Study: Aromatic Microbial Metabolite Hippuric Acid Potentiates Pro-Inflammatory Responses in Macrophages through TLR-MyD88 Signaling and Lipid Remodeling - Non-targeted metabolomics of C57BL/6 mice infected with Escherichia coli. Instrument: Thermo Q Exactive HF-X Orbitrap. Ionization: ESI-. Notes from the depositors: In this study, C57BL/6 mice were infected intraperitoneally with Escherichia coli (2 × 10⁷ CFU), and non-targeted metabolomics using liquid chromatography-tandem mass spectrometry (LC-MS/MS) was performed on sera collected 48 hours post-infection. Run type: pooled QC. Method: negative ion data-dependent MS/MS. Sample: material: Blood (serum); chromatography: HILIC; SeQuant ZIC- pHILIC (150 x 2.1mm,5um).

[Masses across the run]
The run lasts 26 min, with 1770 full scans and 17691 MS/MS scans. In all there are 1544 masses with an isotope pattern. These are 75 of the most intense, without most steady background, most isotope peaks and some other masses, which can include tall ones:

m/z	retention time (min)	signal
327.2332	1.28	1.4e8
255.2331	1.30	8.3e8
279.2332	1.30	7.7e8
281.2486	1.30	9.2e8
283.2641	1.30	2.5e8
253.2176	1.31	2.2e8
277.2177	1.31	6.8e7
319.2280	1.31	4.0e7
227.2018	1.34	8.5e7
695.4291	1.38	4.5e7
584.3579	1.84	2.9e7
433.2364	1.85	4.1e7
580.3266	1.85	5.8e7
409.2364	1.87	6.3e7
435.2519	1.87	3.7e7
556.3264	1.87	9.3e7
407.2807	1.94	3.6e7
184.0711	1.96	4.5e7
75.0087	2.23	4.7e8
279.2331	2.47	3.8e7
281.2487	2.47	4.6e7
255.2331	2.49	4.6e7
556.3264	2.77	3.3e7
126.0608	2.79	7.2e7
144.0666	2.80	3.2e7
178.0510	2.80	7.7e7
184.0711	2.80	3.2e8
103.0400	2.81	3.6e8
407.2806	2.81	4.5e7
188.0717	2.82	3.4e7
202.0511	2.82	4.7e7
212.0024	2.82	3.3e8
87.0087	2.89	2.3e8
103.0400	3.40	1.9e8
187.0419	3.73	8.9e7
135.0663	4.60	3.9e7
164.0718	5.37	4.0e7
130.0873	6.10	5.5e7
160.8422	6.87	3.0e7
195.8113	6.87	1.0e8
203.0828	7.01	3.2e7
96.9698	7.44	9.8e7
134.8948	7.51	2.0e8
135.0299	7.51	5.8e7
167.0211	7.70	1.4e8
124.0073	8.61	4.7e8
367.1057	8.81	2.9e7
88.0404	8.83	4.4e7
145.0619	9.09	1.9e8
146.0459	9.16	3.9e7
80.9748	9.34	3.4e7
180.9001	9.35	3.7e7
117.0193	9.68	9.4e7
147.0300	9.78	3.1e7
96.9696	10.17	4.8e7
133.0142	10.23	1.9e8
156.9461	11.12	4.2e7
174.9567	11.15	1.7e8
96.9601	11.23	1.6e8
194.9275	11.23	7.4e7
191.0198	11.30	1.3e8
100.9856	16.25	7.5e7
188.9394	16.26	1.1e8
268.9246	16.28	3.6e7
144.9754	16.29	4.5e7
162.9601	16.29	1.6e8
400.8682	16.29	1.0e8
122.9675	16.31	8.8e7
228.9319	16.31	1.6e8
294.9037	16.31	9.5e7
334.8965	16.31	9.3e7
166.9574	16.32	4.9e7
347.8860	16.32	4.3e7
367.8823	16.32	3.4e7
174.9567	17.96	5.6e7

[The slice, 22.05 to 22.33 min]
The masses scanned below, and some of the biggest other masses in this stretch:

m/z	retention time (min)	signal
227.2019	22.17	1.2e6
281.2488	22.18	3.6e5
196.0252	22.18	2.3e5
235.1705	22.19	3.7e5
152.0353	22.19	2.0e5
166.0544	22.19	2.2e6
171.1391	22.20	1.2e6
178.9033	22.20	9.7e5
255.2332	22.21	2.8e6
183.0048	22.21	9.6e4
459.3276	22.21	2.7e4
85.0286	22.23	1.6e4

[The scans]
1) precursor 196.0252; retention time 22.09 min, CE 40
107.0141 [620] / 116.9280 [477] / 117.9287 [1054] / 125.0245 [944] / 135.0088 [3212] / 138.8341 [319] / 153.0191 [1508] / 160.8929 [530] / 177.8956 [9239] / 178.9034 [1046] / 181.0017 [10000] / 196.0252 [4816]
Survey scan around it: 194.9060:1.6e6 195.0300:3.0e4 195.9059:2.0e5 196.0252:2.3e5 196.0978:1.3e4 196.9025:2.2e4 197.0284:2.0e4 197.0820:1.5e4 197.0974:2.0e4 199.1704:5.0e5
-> Ion C8H6NO5-, likely [M-H]- of C8H7NO5; structure open.
Peaks: m/z 196.0252 precursor; m/z 153.0191 C7H5O4- (HNCO lost); m/z 125.0245 C6H5O3- (C2HNO2 lost)
Structure candidates for C8H7NO5 [M-H]-, most likely first: 5-Nitrovanillin, COc1cc(C=O)cc([N+](=O)[O-])c1O: 0.60; (4-hydroxy-3-methoxyphenyl)-nitromethanone, COc1cc(C(=O)[N+](=O)[O-])ccc1O: 0.03; something else: 0.37

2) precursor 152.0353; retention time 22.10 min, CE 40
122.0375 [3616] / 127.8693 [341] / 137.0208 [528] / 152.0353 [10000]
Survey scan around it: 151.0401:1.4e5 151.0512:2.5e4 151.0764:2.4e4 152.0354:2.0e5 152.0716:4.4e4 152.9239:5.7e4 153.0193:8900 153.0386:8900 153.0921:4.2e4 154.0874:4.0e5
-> Ion C7H6NO3-, likely [M-H]- of C7H7NO3; structure open.

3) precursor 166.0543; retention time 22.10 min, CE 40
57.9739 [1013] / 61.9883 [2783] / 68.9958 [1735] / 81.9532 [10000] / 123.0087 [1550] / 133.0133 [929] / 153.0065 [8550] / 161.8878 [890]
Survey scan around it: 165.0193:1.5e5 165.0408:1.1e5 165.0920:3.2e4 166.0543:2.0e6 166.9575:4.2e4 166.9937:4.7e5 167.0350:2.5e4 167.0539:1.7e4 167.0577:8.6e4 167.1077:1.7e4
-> Ion formula probably C5H12NO3S-. This scan alone may not settle the call. Some main peaks are unassigned, so the spectrum may be mixed.

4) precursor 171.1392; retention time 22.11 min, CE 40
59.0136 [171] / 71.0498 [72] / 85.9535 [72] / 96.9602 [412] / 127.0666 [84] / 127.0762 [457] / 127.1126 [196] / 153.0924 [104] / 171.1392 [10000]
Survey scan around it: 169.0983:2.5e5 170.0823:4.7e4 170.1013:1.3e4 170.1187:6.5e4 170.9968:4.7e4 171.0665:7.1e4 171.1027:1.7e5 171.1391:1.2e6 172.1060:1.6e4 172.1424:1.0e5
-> Ion C10H19O2-, likely [M-H]- of C10H20O2; structure open.
Peaks: m/z 171.1392 precursor; m/z 127.1126 C8H15O- (C2H4O lost); m/z 127.0762 C7H11O2- (C3H8 lost); m/z 71.0498 C4H7O-; m/z 59.0136 C2H3O2-

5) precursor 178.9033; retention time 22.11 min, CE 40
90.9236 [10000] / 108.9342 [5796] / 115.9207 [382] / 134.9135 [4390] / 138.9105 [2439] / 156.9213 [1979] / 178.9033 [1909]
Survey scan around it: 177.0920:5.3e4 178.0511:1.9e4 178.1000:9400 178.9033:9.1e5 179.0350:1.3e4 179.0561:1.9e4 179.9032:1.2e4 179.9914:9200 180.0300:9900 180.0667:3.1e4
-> Reads as inorganic or metal-containing ion.

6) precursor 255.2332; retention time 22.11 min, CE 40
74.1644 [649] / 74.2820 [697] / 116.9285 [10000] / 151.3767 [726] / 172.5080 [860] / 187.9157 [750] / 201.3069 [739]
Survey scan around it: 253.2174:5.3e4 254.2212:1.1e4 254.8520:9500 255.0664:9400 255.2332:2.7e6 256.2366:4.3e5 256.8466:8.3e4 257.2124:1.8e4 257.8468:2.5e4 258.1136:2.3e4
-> Ion formula probably C16H31O2-. This scan alone may not settle the call. Some main peaks are unassigned, so the spectrum may be mixed.

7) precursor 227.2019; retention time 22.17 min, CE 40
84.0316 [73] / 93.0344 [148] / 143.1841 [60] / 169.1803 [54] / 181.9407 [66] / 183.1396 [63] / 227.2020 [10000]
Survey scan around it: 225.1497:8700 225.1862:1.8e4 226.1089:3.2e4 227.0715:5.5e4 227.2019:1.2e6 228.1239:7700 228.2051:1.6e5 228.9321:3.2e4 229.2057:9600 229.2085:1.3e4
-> Ion formula probably C14H27O2-.

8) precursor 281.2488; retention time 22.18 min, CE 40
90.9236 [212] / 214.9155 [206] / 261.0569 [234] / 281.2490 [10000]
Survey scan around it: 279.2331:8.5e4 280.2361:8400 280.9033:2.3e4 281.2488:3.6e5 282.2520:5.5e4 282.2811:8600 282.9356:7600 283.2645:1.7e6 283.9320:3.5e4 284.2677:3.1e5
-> Ion formula probably C18H33O2-.

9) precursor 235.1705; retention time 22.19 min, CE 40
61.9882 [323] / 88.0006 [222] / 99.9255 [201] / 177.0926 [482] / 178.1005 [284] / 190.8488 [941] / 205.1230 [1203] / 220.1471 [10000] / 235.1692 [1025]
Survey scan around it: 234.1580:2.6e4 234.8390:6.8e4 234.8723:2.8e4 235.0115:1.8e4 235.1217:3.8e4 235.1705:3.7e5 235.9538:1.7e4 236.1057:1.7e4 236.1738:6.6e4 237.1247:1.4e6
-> Ion C15H23O2-, likely [M-H]- of C15H24O2; structure open. Class: Phenols.
Peaks: m/z 235.1692 precursor; m/z 220.1471 C14H20O2-•; m/z 205.1230 C13H17O2- (C2H6 lost); m/z 177.0926 C11H13O2- (C4H10 lost)
Structure candidates for C15H24O2 [M-H]-, most likely first: 2,6-di-tert-butyl-4-methoxyphenol, COc1cc(C(C)(C)C)c(O)c(C(C)(C)C)c1: 0.31; 2,5-Di-tert-butyl-4-methoxyphenol, COc1cc(C(C)(C)C)c(O)cc1C(C)(C)C: 0.16; something else: 0.53

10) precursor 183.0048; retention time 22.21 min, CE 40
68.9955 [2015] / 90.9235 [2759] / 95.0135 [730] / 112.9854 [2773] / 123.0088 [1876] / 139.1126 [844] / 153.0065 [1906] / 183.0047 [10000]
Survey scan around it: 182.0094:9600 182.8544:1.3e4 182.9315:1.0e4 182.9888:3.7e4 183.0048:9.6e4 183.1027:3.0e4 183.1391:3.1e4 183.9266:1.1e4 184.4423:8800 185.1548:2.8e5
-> Ion C6H3N2O5-, likely [M-H]- of C6H4N2O5; structure open. The spectrum may be mixed.

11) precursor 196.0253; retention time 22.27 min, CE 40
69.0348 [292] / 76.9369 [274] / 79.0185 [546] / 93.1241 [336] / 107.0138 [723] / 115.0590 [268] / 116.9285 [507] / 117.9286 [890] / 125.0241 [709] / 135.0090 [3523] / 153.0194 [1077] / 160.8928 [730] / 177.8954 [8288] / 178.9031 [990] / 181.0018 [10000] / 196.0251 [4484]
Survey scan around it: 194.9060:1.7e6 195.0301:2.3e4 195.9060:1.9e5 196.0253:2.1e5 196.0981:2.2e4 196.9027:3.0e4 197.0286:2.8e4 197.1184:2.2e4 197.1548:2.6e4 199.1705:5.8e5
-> Ion C8H6NO5-, likely [M-H]- of C8H7NO5; structure open.
Peaks: m/z 196.0251 precursor; m/z 153.0194 C7H5O4- (HNCO lost); m/z 125.0241 C6H5O3- (C2HNO2 lost); m/z 79.0185 C5H3O-
Structure candidates for C8H7NO5 [M-H]-, most likely first: 5-Nitrovanillin, COc1cc(C=O)cc([N+](=O)[O-])c1O: 0.60; (4-hydroxy-3-methoxyphenyl)-nitromethanone, COc1cc(C(=O)[N+](=O)[O-])ccc1O: 0.03; something else: 0.37

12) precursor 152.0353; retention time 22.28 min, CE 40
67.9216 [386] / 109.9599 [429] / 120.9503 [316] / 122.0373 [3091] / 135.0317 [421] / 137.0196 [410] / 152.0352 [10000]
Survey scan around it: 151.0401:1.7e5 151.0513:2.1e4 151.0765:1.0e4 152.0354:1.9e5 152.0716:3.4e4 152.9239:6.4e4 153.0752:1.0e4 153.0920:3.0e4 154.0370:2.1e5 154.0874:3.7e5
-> Composition C7H6NO3-; not identified further. This scan alone may not settle the call.

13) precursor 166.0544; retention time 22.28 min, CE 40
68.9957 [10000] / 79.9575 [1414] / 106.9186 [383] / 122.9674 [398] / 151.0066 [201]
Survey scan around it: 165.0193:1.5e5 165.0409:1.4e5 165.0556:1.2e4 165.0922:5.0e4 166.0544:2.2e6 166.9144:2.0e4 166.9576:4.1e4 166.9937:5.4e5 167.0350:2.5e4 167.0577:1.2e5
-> Ion formula probably C5H12NO3S-. This scan alone may not settle the call. Some main peaks are unassigned, so the spectrum may be mixed.

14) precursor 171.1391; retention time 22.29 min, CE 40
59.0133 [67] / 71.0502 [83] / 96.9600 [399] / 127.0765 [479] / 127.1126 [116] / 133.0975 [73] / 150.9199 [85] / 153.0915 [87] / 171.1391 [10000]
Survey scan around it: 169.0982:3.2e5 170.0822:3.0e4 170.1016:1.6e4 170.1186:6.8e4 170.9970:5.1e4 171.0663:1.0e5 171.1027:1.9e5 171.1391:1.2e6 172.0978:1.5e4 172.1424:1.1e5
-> Ion C10H19O2-, likely [M-H]- of C10H20O2; structure open.
Peaks: m/z 171.1391 precursor; m/z 127.1126 C8H15O- (C2H4O lost); m/z 127.0765 C7H11O2- (C3H8 lost); m/z 71.0502 C4H7O-; m/z 59.0133 C2H3O2-

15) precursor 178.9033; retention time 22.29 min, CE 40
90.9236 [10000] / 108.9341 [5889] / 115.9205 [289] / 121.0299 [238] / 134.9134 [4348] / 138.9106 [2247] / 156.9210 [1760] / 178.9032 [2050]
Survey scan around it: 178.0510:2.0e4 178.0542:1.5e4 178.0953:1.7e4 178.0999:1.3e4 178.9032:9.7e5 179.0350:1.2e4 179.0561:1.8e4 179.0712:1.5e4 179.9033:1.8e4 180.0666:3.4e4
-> Reads as inorganic or metal-containing ion.

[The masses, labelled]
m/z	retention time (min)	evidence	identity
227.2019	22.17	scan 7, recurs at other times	tentatively C14H27O2- (perhaps background, or a peak's tail)
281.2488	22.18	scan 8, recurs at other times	tentatively C18H33O2- (perhaps background, or a peak's tail)
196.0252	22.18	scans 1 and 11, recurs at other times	probably C8H7NO5 [M-H]- (perhaps background, or a peak's tail)
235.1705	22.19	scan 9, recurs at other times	probably C15H24O2 [M-H]- (perhaps background, or a peak's tail)
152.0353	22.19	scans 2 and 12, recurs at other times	probably C7H7NO3 [M-H]- (perhaps background, or a peak's tail)
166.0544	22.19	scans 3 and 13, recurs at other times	tentatively C5H12NO3S- (the spectrum may be mixed) (perhaps background, or a peak's tail)
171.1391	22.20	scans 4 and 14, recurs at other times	probably C10H20O2 [M-H]- (perhaps background, or a peak's tail)
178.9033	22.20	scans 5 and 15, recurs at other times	probably an inorganic or metal-containing ion (perhaps background, or a peak's tail)
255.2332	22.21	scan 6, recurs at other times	tentatively C16H31O2- (the spectrum may be mixed) (perhaps background, or a peak's tail)
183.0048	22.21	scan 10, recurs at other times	probably C6H4N2O5 [M-H]- (the spectrum may be mixed) (perhaps background, or a peak's tail)
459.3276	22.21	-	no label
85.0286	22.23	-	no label